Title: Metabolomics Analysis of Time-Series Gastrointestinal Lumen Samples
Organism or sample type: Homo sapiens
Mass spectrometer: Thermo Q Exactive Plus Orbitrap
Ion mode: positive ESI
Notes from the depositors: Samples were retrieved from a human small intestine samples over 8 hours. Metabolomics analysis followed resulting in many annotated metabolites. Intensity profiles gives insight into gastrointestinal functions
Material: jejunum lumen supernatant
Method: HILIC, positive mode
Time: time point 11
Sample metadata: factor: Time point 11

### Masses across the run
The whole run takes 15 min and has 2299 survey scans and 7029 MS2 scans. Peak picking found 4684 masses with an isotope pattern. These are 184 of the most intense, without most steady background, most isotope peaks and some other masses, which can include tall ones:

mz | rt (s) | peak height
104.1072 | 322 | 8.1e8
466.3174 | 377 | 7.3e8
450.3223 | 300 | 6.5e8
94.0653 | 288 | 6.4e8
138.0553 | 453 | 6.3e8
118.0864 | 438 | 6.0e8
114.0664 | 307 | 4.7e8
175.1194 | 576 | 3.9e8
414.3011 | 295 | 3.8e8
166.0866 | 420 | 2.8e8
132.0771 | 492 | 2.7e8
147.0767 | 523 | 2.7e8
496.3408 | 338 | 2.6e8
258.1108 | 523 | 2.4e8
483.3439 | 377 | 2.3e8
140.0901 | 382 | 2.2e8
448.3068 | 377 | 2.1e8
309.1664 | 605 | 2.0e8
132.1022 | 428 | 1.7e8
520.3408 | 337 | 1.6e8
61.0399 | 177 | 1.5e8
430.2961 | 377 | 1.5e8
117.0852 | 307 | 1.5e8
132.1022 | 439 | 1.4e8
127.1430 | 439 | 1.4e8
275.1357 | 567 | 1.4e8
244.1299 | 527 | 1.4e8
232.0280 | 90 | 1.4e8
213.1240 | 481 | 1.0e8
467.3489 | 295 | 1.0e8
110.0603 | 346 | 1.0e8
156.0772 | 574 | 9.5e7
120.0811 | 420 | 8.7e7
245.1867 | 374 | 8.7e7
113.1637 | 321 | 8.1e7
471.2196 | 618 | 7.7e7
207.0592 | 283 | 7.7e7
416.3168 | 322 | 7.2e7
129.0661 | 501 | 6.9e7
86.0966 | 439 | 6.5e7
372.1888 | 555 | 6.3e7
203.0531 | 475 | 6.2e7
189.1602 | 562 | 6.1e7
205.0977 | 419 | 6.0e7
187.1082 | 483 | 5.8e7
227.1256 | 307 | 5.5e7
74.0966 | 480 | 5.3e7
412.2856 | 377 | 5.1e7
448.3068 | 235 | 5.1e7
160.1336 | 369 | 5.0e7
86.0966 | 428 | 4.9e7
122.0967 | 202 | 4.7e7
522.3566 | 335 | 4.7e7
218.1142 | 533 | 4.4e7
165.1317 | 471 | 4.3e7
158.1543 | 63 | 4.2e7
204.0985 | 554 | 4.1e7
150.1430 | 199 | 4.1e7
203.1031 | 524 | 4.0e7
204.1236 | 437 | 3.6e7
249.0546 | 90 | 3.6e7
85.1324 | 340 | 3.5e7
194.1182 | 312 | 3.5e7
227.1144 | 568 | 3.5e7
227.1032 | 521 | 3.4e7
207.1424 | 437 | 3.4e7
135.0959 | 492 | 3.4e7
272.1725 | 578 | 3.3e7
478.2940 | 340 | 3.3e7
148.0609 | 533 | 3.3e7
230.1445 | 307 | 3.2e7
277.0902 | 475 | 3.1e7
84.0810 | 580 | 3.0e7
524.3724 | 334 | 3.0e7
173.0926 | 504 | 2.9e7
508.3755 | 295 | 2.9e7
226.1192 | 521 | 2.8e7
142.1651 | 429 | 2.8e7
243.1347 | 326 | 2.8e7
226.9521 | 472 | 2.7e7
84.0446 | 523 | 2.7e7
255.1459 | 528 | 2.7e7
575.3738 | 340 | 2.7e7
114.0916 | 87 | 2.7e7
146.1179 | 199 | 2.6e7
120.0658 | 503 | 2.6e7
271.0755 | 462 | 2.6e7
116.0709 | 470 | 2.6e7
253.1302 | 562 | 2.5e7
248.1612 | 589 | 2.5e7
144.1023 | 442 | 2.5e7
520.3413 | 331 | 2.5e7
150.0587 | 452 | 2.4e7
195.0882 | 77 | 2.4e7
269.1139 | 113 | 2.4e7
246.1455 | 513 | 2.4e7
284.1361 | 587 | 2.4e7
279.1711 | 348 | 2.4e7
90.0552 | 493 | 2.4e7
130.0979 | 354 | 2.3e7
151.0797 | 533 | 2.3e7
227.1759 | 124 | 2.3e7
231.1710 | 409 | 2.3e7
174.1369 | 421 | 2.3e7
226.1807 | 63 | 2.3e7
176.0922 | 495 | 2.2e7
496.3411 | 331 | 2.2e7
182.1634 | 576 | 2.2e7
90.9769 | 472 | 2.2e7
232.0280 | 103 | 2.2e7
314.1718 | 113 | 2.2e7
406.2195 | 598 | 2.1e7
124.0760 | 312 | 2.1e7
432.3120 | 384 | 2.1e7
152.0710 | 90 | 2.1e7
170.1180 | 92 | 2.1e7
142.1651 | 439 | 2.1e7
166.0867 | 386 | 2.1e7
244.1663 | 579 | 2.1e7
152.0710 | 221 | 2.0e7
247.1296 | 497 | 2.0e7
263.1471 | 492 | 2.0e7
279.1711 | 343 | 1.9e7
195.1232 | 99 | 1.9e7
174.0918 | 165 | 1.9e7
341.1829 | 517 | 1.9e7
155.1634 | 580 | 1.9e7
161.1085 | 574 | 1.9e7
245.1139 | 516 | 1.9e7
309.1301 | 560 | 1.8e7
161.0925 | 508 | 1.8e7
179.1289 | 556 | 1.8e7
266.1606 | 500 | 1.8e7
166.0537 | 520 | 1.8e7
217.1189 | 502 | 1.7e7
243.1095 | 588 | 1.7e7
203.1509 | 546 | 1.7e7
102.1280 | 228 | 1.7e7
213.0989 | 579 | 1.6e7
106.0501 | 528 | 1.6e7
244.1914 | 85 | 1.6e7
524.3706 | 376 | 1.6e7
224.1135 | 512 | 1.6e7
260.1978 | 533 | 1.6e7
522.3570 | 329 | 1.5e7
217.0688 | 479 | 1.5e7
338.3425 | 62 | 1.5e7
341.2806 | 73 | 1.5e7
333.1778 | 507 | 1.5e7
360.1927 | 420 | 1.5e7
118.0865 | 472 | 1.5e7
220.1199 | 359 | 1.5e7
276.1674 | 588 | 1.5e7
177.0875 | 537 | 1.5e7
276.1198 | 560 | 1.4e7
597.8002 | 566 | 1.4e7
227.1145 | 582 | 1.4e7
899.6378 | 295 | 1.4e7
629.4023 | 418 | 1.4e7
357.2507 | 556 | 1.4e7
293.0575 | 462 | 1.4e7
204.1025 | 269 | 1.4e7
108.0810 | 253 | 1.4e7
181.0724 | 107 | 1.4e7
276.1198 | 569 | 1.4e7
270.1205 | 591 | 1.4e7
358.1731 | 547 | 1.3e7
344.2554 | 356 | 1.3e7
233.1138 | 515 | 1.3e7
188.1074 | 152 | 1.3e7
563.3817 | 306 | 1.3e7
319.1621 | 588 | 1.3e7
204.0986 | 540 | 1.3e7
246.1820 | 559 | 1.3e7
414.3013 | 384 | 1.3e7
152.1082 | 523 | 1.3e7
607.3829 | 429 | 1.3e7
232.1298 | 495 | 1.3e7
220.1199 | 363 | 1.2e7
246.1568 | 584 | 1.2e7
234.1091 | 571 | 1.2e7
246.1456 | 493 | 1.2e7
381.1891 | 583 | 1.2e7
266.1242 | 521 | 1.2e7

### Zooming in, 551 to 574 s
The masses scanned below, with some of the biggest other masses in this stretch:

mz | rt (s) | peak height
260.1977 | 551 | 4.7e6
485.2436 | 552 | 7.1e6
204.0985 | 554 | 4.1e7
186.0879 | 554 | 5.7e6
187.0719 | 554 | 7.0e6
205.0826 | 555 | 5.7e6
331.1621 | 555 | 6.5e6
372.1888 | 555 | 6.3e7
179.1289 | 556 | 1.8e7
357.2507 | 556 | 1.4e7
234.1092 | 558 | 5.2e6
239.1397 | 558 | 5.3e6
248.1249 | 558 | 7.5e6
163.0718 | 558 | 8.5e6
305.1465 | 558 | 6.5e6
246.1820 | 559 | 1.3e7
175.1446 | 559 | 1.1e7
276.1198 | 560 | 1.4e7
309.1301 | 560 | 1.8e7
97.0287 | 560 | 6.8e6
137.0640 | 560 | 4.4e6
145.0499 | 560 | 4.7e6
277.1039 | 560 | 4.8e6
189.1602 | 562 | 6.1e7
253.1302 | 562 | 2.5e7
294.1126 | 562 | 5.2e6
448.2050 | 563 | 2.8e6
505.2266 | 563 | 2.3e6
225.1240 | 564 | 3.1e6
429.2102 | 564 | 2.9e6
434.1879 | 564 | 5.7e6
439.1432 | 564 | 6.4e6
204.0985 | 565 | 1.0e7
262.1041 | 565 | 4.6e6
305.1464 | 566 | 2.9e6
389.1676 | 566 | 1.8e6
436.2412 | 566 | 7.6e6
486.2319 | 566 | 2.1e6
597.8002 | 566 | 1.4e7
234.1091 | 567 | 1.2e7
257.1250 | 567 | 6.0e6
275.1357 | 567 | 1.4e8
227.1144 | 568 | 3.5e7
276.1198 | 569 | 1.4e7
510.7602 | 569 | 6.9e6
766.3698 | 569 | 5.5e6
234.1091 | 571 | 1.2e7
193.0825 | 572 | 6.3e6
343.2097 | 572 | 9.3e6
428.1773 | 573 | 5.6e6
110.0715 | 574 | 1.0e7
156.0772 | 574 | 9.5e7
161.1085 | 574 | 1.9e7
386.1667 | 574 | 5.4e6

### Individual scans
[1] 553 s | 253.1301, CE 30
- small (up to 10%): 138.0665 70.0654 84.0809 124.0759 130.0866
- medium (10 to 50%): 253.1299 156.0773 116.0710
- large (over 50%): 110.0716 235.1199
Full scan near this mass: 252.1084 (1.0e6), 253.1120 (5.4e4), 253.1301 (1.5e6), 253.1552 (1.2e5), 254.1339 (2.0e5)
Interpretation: Tentatively Histidylproline, NC(Cc1c[nH]cn1)C(=O)N1CCCC1C(=O)O or a related isomer (C11H16N4O3, [M+H]+).
Peaks:
  253.1299 precursor
  235.1199 C11H15N4O2+ (loss of H2O)
  156.0773 C6H10N3O2+ (loss of C5H7NO)
  138.0665 C6H8N3O+
  116.0710 C5H10NO2+
  110.0716 C5H8N3+
  70.0654 C4H8N+

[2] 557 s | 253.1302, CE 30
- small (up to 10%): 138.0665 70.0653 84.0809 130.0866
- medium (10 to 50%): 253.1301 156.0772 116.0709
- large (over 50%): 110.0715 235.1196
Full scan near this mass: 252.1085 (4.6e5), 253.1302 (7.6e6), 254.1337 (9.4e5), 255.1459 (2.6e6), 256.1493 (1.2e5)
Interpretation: Tentatively Histidylproline, NC(Cc1c[nH]cn1)C(=O)N1CCCC1C(=O)O or a related isomer (C11H16N4O3, [M+H]+). Likely class: Carboxylic acids and derivatives.
Peaks:
  253.1301 precursor
  235.1196 C11H15N4O2+ (loss of H2O)
  156.0772 C6H10N3O2+ (loss of C5H7NO)
  138.0665 C6H8N3O+
  116.0709 C5H10NO2+
  110.0715 C5H8N3+
  70.0653 C4H8N+

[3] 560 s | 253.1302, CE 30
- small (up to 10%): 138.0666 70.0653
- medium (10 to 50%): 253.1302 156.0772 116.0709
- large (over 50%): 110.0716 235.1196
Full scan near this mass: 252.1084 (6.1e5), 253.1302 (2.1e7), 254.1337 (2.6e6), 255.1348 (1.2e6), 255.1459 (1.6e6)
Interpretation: Tentatively Histidylproline, NC(Cc1c[nH]cn1)C(=O)N1CCCC1C(=O)O or a related isomer (C11H16N4O3, [M+H]+). Likely class: Carboxylic acids and derivatives.
Peaks:
  253.1302 precursor
  235.1196 C11H15N4O2+ (loss of H2O)
  156.0772 C6H10N3O2+ (loss of C5H7NO)
  138.0666 C6H8N3O+
  116.0709 C5H10NO2+
  110.0716 C5H8N3+

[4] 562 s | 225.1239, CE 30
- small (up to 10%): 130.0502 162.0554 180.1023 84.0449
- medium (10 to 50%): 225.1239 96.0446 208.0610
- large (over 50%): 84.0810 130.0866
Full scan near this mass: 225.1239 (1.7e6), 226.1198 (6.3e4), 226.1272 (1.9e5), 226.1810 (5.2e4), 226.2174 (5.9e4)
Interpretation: Ion formula C11H17N2O3+; adduct and structure open.
Peaks:
  225.1239 precursor
  130.0866 C6H12NO2+ (loss of C5H5NO)
  96.0446 C5H6NO+
  84.0810 C5H10N+

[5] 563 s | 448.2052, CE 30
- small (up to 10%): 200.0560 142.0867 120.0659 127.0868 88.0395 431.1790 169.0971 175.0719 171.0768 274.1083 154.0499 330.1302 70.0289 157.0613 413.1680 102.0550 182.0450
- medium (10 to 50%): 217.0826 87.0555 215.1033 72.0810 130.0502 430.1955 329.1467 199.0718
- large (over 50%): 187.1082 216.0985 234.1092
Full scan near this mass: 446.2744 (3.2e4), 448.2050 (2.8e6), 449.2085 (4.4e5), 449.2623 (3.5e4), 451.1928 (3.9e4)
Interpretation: Ion C17H30N5O9+, likely [M+H]+ of C17H29N5O9; structure open. Likely class: Polypeptides.
Ranked candidates for C17H29N5O9 [M+H]+:
  CC(C)C(NC(=O)C(N)CC(=O)O)C(=O)NC(CC(N)=O)C(=O)NC(C(=O)O)C(C)O (in silico), p=18%
  none of these, p=82%
Peaks:
  431.1790 C17H27N4O9+ (loss of NH3)
  430.1955 C17H28N5O8+ (loss of H2O)
  329.1467 C13H21N4O6+
  274.1083 C15H16NO4+
  234.1092 C8H16N3O5+
  217.0826 C8H13N2O5+
  216.0985 C8H14N3O4+
  215.1033 C9H15N2O4+
  200.0560 C8H10NO5+
  199.0718 C8H11N2O4+
  187.1082 C8H15N2O3+
  175.0719 C6H11N2O4+
  171.0768 C7H11N2O3+
  169.0971 C8H13N2O2+
  142.0867 C7H12NO2+
  130.0502 C5H8NO3+
  127.0868 C6H11N2O+
  120.0659 C4H10NO3+
  88.0395 C3H6NO2+
  87.0555 C3H7N2O+
  72.0810 C4H10N+

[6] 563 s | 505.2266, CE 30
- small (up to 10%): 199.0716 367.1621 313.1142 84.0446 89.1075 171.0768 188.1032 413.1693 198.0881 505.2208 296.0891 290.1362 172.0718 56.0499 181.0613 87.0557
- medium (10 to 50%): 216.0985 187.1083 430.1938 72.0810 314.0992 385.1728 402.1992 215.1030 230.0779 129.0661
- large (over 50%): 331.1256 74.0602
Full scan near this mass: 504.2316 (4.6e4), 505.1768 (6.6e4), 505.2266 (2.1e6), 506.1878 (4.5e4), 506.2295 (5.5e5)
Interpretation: Ion C19H33N6O10+, likely [M+H]+ of C19H32N6O10; structure open. Likely class: Carboxylic acids and derivatives.
Ranked candidates for C19H32N6O10 [M+H]+:
  CC(C)C(NC(=O)C(CC(=O)O)NC(=O)C(CC(N)=O)NC(=O)C(N)C(C)O)C(=O)NCC(=O)O (in silico), p=20%
  none of these, p=80%
Peaks:
  505.2208 precursor
  430.1938 C17H28N5O8+ (loss of C2H5NO2)
  402.1992 C16H28N5O7+
  385.1728 C16H25N4O7+
  367.1621 C16H23N4O6+
  331.1256 C12H19N4O7+
  314.0992 C12H16N3O7+
  296.0891 C12H14N3O6+
  290.1362 C11H20N3O6+
  230.0779 C8H12N3O5+
  216.0985 C8H14N3O4+
  215.1030 C9H15N2O4+
  199.0716 C8H11N2O4+
  198.0881 C8H12N3O3+
  188.1032 C7H14N3O3+
  187.1083 C8H15N2O3+
  181.0613 C8H9N2O3+
  172.0718 C6H10N3O3+
  171.0768 C7H11N2O3+
  129.0661 C5H9N2O2+
  89.1075 C4H13N2+
  87.0557 C3H7N2O+
  84.0446 C4H6NO+
  74.0602 C3H8NO+
  72.0810 C4H10N+
  56.0499 C3H6N+

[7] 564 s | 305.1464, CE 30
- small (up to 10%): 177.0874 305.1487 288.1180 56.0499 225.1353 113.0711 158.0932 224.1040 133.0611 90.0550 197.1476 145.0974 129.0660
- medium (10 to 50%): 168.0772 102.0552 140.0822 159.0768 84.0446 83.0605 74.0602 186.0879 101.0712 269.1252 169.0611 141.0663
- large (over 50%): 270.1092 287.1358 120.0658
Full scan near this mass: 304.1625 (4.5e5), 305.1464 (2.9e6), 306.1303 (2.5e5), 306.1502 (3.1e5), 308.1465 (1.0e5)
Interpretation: Tentatively Gln-Gly-Thr, CC(O)C(NC(=O)CNC(=O)C(N)CCC(N)=O)C(=O)O or a related isomer (C11H20N4O6, [M+H]+).
Ranked candidates for C11H20N4O6 [M+H]+:
  Gln-Gly-Thr, CC(O)C(NC(=O)CNC(=O)C(N)CCC(N)=O)C(=O)O, p=40%
  none of these, p=60%
Peaks:
  305.1487 precursor
  287.1358 C11H19N4O5+ (loss of H2O)
  270.1092 C11H16N3O5+ (loss of H2O + NH3)
  269.1252 C11H17N4O4+ (loss of 2 H2O)
  225.1353 C10H17N4O2+ (loss of CH4O4)
  186.0879 C7H12N3O3+
  177.0874 C6H13N2O4+
  169.0611 C7H9N2O3+
  168.0772 C7H10N3O2+
  159.0768 C6H11N2O3+
  158.0932 C6H12N3O2+
  141.0663 C6H9N2O2+
  140.0822 C6H10N3O+
  120.0658 C4H10NO3+
  113.0711 C5H9N2O+
  102.0552 C4H8NO2+
  101.0712 C4H9N2O+
  84.0446 C4H6NO+
  83.0605 C4H7N2+
  74.0602 C3H8NO+
  56.0499 C3H6N+

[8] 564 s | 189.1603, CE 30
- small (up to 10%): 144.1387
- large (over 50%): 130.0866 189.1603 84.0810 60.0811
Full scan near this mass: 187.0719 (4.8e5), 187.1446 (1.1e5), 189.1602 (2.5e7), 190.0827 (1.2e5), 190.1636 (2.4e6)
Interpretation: Ion formula C9H21N2O2+; adduct and structure open. Likely class: Carboxylic acids and derivatives.
Peaks:
  189.1603 precursor
  144.1387 C8H18NO+ (loss of CH3NO)
  130.0866 C6H12NO2+ (loss of C3H9N)
  84.0810 C5H10N+
  60.0811 C3H10N+

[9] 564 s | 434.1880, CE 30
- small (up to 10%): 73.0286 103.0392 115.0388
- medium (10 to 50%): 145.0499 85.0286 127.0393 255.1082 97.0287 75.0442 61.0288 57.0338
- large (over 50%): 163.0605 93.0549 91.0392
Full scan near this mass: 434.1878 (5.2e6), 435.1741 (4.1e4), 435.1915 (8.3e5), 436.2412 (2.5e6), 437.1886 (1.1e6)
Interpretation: Ion C15H32NO13+, likely [M+NH4]+ of C15H28O13; structure open. Likely class: Glycerolipids.
Ranked candidates for C15H28O13 [M+NH4]+:
  OCC(O)COC1OC(COC2OC(CO)C(O)C(O)C2O)C(O)C(O)C1O, p=9%
  OCC1OC(OCC(O)COC2OC(CO)C(O)C(O)C2O)C(O)C(O)C1O, p=5%
  2-(D-glucopyranosyloxy)-3-hydroxypropyl D-galactopyranoside, OCC(COC1OC(CO)C(O)C(O)C1O)OC1OC(CO)C(O)C(O)C1O, p=4%
  none of these, p=82%
Peaks:
  255.1082 C9H19O8+
  163.0605 C6H11O5+
  145.0499 C6H9O4+
  127.0393 C6H7O3+
  97.0287 C5H5O2+
  93.0549 C3H9O3+
  91.0392 C3H7O3+
  85.0286 C4H5O2+
  75.0442 C3H7O2+
  73.0286 C3H5O2+
  61.0288 C2H5O2+
  57.0338 C3H5O+

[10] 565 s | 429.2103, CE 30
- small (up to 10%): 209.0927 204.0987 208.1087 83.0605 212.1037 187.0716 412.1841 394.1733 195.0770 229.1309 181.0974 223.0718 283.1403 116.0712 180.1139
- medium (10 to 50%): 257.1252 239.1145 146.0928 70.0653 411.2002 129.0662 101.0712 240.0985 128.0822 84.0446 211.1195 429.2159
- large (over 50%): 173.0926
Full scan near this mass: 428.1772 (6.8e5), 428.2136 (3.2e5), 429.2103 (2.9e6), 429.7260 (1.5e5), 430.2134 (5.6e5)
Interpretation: Best ion formula, uncertain: C17H29N6O7+.
Peaks:
  412.1841 C17H26N5O7+ (loss of NH3)
  411.2002 C17H27N6O6+ (loss of H2O)
  394.1733 C17H24N5O6+ (loss of H2O + NH3)
  257.1252 C10H17N4O4+
  240.0985 C10H14N3O4+
  239.1145 C10H15N4O3+
  229.1309 C9H17N4O3+
  212.1037 C9H14N3O3+
  211.1195 C9H15N4O2+
  209.0927 C10H13N2O3+
  208.1087 C10H14N3O2+
  204.0987 C7H14N3O4+
  195.0770 C9H11N2O3+
  187.0716 C7H11N2O4+
  181.0974 C9H13N2O2+
  173.0926 C7H13N2O3+
  146.0928 C5H12N3O2+
  129.0662 C5H9N2O2+
  128.0822 C5H10N3O+
  101.0712 C4H9N2O+
  84.0446 C4H6NO+
  83.0605 C4H7N2+
  70.0653 C4H8N+

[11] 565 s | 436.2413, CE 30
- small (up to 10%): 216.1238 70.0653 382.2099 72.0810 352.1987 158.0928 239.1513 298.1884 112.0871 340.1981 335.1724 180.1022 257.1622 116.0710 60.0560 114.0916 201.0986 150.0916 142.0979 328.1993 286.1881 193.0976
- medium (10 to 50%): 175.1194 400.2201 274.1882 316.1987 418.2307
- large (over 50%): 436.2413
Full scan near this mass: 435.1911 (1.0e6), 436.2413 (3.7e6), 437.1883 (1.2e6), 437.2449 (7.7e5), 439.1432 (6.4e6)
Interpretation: Ion C17H34N5O8+, likely [M+H]+ of C17H33N5O8; structure open. Likely class: Carboxylic acids and derivatives.
Peaks:
  436.2413 precursor
  418.2307 C17H32N5O7+ (loss of H2O)
  400.2201 C17H30N5O6+ (loss of 2 H2O)
  382.2099 C17H28N5O5+ (loss of 3 H2O)
  352.1987 C16H26N5O4+
  335.1724 C16H23N4O4+
  328.1993 C14H26N5O4+
  316.1987 C13H26N5O4+
  298.1884 C13H24N5O3+
  286.1881 C12H24N5O3+
  274.1882 C11H24N5O3+
  257.1622 C11H21N4O3+
  239.1513 C11H19N4O2+
  216.1238 C10H18NO4+
  201.0986 C7H13N4O3+
  193.0976 C10H13N2O2+
  180.1022 C10H14NO2+
  175.1194 C6H15N4O2+
  158.0928 C6H12N3O2+
  150.0916 C9H12NO+
  142.0979 C6H12N3O+
  116.0710 C5H10NO2+
  114.0916 C6H12NO+
  112.0871 C5H10N3+
  72.0810 C4H10N+
  70.0653 C4H8N+

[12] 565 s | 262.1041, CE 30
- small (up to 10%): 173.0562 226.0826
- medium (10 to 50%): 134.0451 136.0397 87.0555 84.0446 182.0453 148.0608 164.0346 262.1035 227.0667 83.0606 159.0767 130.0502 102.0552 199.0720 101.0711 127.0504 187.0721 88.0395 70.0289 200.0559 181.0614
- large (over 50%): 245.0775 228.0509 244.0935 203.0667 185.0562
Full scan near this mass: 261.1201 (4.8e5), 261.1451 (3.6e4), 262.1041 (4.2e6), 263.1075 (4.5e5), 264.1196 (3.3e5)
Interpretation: Ion C9H16N3O6+, likely [M+H]+ of C9H15N3O6; structure open. Likely class: Carboxylic acids and derivatives.
Ranked candidates for C9H15N3O6 [M+H]+:
  Gln-Asp, NC(=O)CCC(N)C(=O)NC(CC(=O)O)C(=O)O, p=22%
  Asn-Glu, NC(=O)CC(N)C(=O)NC(CCC(=O)O)C(=O)O, p=16%
  aspartylglutamine, NC(=O)CCC(NC(=O)C(N)CC(=O)O)C(=O)O, p=8%
  glu-asn, NC(=O)CC(NC(=O)C(N)CCC(=O)O)C(=O)O, p=3%
  none of these, p=51%
Peaks:
  262.1035 precursor
  245.0775 C9H13N2O6+ (loss of NH3)
  244.0935 C9H14N3O5+ (loss of H2O)
  227.0667 C9H11N2O5+ (loss of H2O + NH3)
  226.0826 C9H12N3O4+ (loss of 2 H2O)
  203.0667 C7H11N2O5+ (loss of C2H5NO)
  200.0559 C8H10NO5+ (loss of CH6N2O)
  199.0720 C8H11N2O4+ (loss of CH5NO2)
  187.0721 C7H11N2O4+ (loss of C2H5NO2)
  185.0562 C7H9N2O4+ (loss of C2H7NO2)
  182.0453 C8H8NO4+
  181.0614 C8H9N2O3+
  173.0562 C6H9N2O4+ (loss of C3H7NO2)
  164.0346 C8H6NO3+
  159.0767 C6H11N2O3+
  148.0608 C5H10NO4+
  136.0397 C7H6NO2+
  134.0451 C4H8NO4+
  130.0502 C5H8NO3+
  127.0504 C5H7N2O2+
  102.0552 C4H8NO2+
  101.0711 C4H9N2O+
  88.0395 C3H6NO2+
  87.0555 C3H7N2O+
  84.0446 C4H6NO+
  83.0606 C4H7N2+
  70.0289 C3H4NO+

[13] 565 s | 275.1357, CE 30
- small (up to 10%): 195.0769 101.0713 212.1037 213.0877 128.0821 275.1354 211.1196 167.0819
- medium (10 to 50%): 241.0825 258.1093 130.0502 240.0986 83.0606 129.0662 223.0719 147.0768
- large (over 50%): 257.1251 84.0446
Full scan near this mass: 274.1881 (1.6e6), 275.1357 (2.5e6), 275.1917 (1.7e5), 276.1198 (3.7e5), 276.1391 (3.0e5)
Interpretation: Tentatively H-Gln-Gln-OH, NC(=O)CCC(N)C(=O)NC(CCC(N)=O)C(=O)O or a related isomer (C10H18N4O5, [M+H]+). Likely class: Carboxylic acids and derivatives.
Ranked candidates for C10H18N4O5 [M+H]+:
  H-Gln-Gln-OH, NC(=O)CCC(N)C(=O)NC(CCC(N)=O)C(=O)O, p=42%
  none of these, p=58%
Peaks:
  275.1354 precursor
  258.1093 C10H16N3O5+ (loss of NH3)
  257.1251 C10H17N4O4+ (loss of H2O)
  240.0986 C10H14N3O4+ (loss of H2O + NH3)
  213.0877 C9H13N2O4+ (loss of CH6N2O)
  212.1037 C9H14N3O3+ (loss of CH5NO2)
  211.1196 C9H15N4O2+ (loss of CH2O2 + H2O)
  195.0769 C9H11N2O3+
  147.0768 C5H11N2O3+
  130.0502 C5H8NO3+
  129.0662 C5H9N2O2+
  128.0821 C5H10N3O+
  101.0713 C4H9N2O+
  84.0446 C4H6NO+
  83.0606 C4H7N2+

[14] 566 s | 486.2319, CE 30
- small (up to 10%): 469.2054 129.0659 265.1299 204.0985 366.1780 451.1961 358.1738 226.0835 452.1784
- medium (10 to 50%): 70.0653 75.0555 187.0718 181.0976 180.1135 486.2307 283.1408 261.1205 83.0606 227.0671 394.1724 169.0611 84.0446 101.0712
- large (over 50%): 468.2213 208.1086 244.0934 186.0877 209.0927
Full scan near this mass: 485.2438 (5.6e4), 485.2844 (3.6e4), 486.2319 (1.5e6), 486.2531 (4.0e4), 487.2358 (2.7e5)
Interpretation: Ion C19H32N7O8+, likely [M+H]+ of C19H31N7O8; structure open. Likely class: Polypeptides.
Ranked candidates for C19H31N7O8 [M+H]+:
  NC(=O)CCC(N)C(=O)N1CCCC1C(=O)NCC(=O)NC(CCC(N)=O)C(=O)NCC(=O)O (in silico), p=19%
  none of these, p=81%
Peaks:
  486.2307 precursor
  469.2054 C19H29N6O8+ (loss of NH3)
  468.2213 C19H30N7O7+ (loss of H2O)
  394.1724 C17H24N5O6+ (loss of C2H8N2O2)
  366.1780 C16H24N5O5+
  358.1738 C14H24N5O6+
  283.1408 C12H19N4O4+
  265.1299 C12H17N4O3+
  261.1205 C9H17N4O5+
  244.0934 C9H14N3O5+
  227.0671 C9H11N2O5+
  209.0927 C10H13N2O3+
  208.1086 C10H14N3O2+
  204.0985 C7H14N3O4+
  187.0718 C7H11N2O4+
  186.0877 C7H12N3O3+
  181.0976 C9H13N2O2+
  180.1135 C9H14N3O+
  169.0611 C7H9N2O3+
  129.0659 C5H9N2O2+
  101.0712 C4H9N2O+
  84.0446 C4H6NO+
  83.0606 C4H7N2+
  75.0555 C2H7N2O+
  70.0653 C4H8N+

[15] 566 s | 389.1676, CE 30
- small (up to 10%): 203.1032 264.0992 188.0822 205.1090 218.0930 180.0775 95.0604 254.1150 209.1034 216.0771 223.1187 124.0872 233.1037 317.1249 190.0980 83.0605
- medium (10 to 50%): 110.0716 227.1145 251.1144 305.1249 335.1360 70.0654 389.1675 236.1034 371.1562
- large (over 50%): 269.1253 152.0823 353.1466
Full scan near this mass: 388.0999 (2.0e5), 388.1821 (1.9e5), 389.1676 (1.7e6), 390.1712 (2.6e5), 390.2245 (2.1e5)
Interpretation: Best ion formula, uncertain: C15H25N4O8+.
Peaks:
  389.1675 precursor
  371.1562 C15H23N4O7+ (loss of H2O)
  353.1466 C15H21N4O6+ (loss of 2 H2O)
  335.1360 C15H19N4O5+ (loss of 3 H2O)
  305.1249 C14H17N4O4+
  269.1253 C11H17N4O4+
  264.0992 C12H14N3O4+
  254.1150 C11H16N3O4+
  251.1144 C11H15N4O3+
  236.1034 C11H14N3O3+
  227.1145 C9H15N4O3+
  209.1034 C9H13N4O2+
  205.1090 C10H13N4O+
  203.1032 C8H15N2O4+
  188.0822 C10H10N3O+
  180.0775 C8H10N3O2+
  152.0823 C7H10N3O+
  124.0872 C6H10N3+
  110.0716 C5H8N3+
  95.0604 C5H7N2+
  70.0654 C4H8N+

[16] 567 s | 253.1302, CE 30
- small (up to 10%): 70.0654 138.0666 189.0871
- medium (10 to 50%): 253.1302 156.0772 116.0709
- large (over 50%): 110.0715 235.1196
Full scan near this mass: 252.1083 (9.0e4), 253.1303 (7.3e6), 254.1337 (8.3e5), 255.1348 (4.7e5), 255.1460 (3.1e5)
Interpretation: Tentatively Histidylproline, NC(Cc1c[nH]cn1)C(=O)N1CCCC1C(=O)O or a related isomer (C11H16N4O3, [M+H]+). Likely class: Carboxylic acids and derivatives.
Peaks:
  253.1302 precursor
  235.1196 C11H15N4O2+ (loss of H2O)
  156.0772 C6H10N3O2+ (loss of C5H7NO)
  138.0666 C6H8N3O+
  116.0709 C5H10NO2+
  110.0715 C5H8N3+
  70.0654 C4H8N+

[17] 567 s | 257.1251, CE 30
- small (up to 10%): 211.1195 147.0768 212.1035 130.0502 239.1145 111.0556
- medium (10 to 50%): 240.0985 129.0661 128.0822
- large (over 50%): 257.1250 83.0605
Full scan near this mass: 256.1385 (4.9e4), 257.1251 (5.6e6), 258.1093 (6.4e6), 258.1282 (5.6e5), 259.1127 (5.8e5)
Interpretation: Elutes with scan 13, and the two masses fit one molecule, C10H18N4O5, as [M+H]+ there and [M+H-H2O]+ here. So this ion is probably C10H17N4O4+.
Peaks:
  257.1250 precursor
  240.0985 C10H14N3O4+ (loss of NH3)
  212.1035 C9H14N3O3+ (loss of CH3NO)
  211.1195 C9H15N4O2+ (loss of CH2O2)
  147.0768 C5H11N2O3+
  130.0502 C5H8NO3+
  129.0661 C5H9N2O2+
  128.0822 C5H10N3O+
  83.0605 C4H7N2+

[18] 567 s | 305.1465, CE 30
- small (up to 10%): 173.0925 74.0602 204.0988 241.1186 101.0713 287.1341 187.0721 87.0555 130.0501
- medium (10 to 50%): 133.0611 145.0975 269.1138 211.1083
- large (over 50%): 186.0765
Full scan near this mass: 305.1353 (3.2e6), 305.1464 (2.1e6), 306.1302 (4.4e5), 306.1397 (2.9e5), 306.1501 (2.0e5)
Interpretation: Ion C11H21N4O6+, likely [M+H]+ of C11H20N4O6; structure open.
Ranked candidates for C11H20N4O6 [M+H]+:
  Thr-Ala-Asn, CC(NC(=O)C(N)C(C)O)C(=O)NC(CC(N)=O)C(=O)O, p=23%
  none of these, p=77%
Peaks:
  211.1083 C10H15N2O3+ (loss of CH6N2O3)
  186.0765 C8H12NO4+
  173.0925 C7H13N2O3+
  145.0975 C6H13N2O2+
  133.0611 C4H9N2O3+
  74.0602 C3H8NO+

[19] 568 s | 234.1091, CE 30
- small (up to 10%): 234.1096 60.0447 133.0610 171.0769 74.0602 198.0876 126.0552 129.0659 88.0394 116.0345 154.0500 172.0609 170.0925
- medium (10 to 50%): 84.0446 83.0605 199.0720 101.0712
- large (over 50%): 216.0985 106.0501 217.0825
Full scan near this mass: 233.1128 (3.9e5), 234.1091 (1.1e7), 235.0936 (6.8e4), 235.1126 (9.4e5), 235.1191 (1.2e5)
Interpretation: Tentatively Glutaminyl-serine, NC(=O)CCC(N)C(=O)NC(CO)C(=O)O or a related isomer (C8H15N3O5, [M+H]+).
Peaks:
  234.1096 precursor
  217.0825 C8H13N2O5+ (loss of NH3)
  216.0985 C8H14N3O4+ (loss of H2O)
  199.0720 C8H11N2O4+ (loss of H2O + NH3)
  198.0876 C8H12N3O3+ (loss of 2 H2O)
  171.0769 C7H11N2O3+ (loss of CH5NO2)
  133.0610 C4H9N2O3+
  126.0552 C6H8NO2+
  106.0501 C3H8NO3+
  101.0712 C4H9N2O+
  84.0446 C4H6NO+
  83.0605 C4H7N2+
  74.0602 C3H8NO+
  60.0447 C2H6NO+

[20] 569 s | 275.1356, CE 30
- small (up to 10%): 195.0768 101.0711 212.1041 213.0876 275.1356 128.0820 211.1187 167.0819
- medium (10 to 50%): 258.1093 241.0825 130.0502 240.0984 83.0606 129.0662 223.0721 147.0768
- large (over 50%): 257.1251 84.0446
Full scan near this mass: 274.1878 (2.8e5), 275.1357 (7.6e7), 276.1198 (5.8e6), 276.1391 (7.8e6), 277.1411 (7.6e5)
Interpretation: Ion C10H19N4O5+, likely [M+H]+ of C10H18N4O5; structure open. Likely class: Carboxylic acids and derivatives.
Ranked candidates for C10H18N4O5 [M+H]+:
  H-Gln-Gln-OH, NC(=O)CCC(N)C(=O)NC(CCC(N)=O)C(=O)O, p=17%
  Glutaminyl-Gamma-glutamate, NC(=O)CCC(N)C(=O)NC(=O)CCC(N)C(=O)O, p=3%
  none of these, p=80%
Peaks:
  275.1356 precursor
  258.1093 C10H16N3O5+ (loss of NH3)
  257.1251 C10H17N4O4+ (loss of H2O)
  240.0984 C10H14N3O4+ (loss of H2O + NH3)
  213.0876 C9H13N2O4+ (loss of CH6N2O)
  212.1041 C9H14N3O3+ (loss of CH5NO2)
  195.0768 C9H11N2O3+
  147.0768 C5H11N2O3+
  130.0502 C5H8NO3+
  129.0662 C5H9N2O2+
  128.0820 C5H10N3O+
  101.0711 C4H9N2O+
  84.0446 C4H6NO+
  83.0606 C4H7N2+

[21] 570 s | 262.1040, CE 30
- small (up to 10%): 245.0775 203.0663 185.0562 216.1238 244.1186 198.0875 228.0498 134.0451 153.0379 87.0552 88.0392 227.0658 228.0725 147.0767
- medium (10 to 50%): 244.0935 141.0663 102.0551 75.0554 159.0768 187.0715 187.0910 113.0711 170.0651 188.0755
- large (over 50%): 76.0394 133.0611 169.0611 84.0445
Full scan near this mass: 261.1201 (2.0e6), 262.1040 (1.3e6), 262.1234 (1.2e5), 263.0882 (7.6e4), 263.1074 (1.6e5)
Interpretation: Tentatively Glu-Gly-Gly, NC(CCC(=O)O)C(=O)NCC(=O)NCC(=O)O or a related isomer (C9H15N3O6, [M+H]+). Likely class: Polypeptides.
Peaks:
  245.0775 C9H13N2O6+ (loss of NH3)
  244.0935 C9H14N3O5+ (loss of H2O)
  203.0663 C7H11N2O5+ (loss of C2H5NO)
  198.0875 C8H12N3O3+ (loss of CH2O2 + H2O)
  187.0715 C7H11N2O4+ (loss of C2H5NO2)
  185.0562 C7H9N2O4+ (loss of C2H7NO2)
  169.0611 C7H9N2O3+ (loss of C2H7NO3)
  159.0768 C6H11N2O3+
  141.0663 C6H9N2O2+
  134.0451 C4H8NO4+
  133.0611 C4H9N2O3+
  113.0711 C5H9N2O+
  102.0551 C4H8NO2+
  88.0392 C3H6NO2+
  87.0552 C3H7N2O+
  84.0445 C4H6NO+
  76.0394 C2H6NO2+
  75.0554 C2H7N2O+

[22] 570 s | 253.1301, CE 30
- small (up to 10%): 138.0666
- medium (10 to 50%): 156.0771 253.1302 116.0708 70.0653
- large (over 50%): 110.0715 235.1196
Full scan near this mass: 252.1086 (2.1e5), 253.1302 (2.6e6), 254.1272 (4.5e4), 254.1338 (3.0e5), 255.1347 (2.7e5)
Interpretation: Tentatively Histidylproline, NC(Cc1c[nH]cn1)C(=O)N1CCCC1C(=O)O or a related isomer (C11H16N4O3, [M+H]+). Likely class: Carboxylic acids and derivatives.
Peaks:
  253.1302 precursor
  235.1196 C11H15N4O2+ (loss of H2O)
  156.0771 C6H10N3O2+ (loss of C5H7NO)
  138.0666 C6H8N3O+
  116.0708 C5H10NO2+
  110.0715 C5H8N3+
  70.0653 C4H8N+

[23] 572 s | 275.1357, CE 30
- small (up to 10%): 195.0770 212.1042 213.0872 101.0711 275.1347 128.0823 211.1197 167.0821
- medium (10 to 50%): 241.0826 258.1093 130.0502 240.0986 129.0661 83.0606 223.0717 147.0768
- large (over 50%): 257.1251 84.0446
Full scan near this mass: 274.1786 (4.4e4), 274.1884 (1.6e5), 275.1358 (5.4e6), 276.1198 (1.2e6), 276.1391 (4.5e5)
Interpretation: Tentatively H-Gln-Gln-OH, NC(=O)CCC(N)C(=O)NC(CCC(N)=O)C(=O)O or a related isomer (C10H18N4O5, [M+H]+). Likely class: Carboxylic acids and derivatives.
Ranked candidates for C10H18N4O5 [M+H]+:
  H-Gln-Gln-OH, NC(=O)CCC(N)C(=O)NC(CCC(N)=O)C(=O)O, p=42%
  none of these, p=58%
Peaks:
  275.1347 precursor
  258.1093 C10H16N3O5+ (loss of NH3)
  257.1251 C10H17N4O4+ (loss of H2O)
  240.0986 C10H14N3O4+ (loss of H2O + NH3)
  213.0872 C9H13N2O4+ (loss of CH6N2O)
  212.1042 C9H14N3O3+ (loss of CH5NO2)
  195.0770 C9H11N2O3+
  147.0768 C5H11N2O3+
  130.0502 C5H8NO3+
  129.0661 C5H9N2O2+
  128.0823 C5H10N3O+
  101.0711 C4H9N2O+
  84.0446 C4H6NO+
  83.0606 C4H7N2+

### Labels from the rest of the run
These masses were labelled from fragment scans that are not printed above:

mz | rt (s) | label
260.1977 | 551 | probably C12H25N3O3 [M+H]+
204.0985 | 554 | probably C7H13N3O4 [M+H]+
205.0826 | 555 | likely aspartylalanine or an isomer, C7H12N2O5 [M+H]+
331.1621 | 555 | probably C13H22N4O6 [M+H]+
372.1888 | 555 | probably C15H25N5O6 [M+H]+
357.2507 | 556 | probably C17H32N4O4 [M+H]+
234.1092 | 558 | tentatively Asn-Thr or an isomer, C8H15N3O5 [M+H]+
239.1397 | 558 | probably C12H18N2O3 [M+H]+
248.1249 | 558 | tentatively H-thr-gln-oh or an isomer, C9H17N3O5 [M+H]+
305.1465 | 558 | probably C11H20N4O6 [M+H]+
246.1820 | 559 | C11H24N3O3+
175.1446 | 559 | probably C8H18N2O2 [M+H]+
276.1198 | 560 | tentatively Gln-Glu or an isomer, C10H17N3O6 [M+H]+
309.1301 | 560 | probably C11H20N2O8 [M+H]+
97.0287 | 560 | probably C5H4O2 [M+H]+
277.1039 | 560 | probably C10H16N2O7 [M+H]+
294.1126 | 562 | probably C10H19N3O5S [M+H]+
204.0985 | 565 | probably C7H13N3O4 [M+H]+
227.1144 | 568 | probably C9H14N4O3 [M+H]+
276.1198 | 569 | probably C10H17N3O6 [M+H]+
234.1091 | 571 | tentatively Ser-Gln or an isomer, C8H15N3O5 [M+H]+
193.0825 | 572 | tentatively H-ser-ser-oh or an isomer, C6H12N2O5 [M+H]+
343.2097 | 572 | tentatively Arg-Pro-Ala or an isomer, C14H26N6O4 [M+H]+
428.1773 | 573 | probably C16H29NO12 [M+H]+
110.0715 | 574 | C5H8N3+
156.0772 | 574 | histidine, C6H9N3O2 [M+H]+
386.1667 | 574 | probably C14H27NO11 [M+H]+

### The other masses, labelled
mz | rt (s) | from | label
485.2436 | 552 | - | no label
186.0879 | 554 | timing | probably [M+H-H2O]+ of the molecule that gives 204.0985 (C7H13N3O4)
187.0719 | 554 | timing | probably [M+H-H2O]+ of the molecule that gives 205.0826 (likely aspartylalanine or an isomer)
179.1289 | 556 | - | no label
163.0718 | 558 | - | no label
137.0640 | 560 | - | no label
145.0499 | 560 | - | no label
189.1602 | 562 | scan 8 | C9H21N2O2+
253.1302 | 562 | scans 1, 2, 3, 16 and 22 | tentatively Histidylproline or an isomer, C11H16N4O3 [M+H]+
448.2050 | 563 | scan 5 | probably C17H29N5O9 [M+H]+
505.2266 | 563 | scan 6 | probably C19H32N6O10 [M+H]+
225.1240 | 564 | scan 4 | C11H17N2O3+
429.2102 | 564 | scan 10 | tentatively C17H29N6O7+
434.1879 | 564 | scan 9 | probably C15H28O13 [M+NH4]+
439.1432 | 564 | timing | probably [M+Na]+ of the molecule that gives 434.1879 (C15H28O13)
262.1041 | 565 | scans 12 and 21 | tentatively Glu-Gly-Gly or an isomer, C9H15N3O6 [M+H]+
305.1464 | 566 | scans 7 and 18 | tentatively Gln-Gly-Thr or an isomer, C11H20N4O6 [M+H]+
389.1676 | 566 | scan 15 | tentatively C15H25N4O8+
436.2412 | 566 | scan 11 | probably C17H33N5O8 [M+H]+
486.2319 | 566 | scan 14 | probably C19H31N7O8 [M+H]+
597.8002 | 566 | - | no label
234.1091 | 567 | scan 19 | tentatively Glutaminyl-serine or an isomer, C8H15N3O5 [M+H]+
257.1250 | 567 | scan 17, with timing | probably [M+H-H2O]+ of the molecule that gives 275.1357 (tentatively H-Gln-Gln-OH or an isomer)
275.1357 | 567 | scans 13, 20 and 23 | tentatively H-Gln-Gln-OH or an isomer, C10H18N4O5 [M+H]+
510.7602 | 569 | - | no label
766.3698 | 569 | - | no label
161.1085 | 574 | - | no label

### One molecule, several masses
- At 554 s, 2 masses probably come from one molecule, C7H13N3O4: 204.0985 [M+H]+ and 186.0879 [M+H-H2O]+.
- At 555 s, 2 masses probably come from one molecule, likely aspartylalanine or an isomer (C7H12N2O5): 205.0826 [M+H]+ and 187.0719 [M+H-H2O]+.
- At 564 s, 2 masses probably come from one molecule, C15H28O13: 434.1879 [M+NH4]+ and 439.1432 [M+Na]+.
- At 567 s, 2 masses probably come from one molecule, tentatively H-Gln-Gln-OH or an isomer (C10H18N4O5): 275.1357 [M+H]+ and 257.1250 [M+H-H2O]+.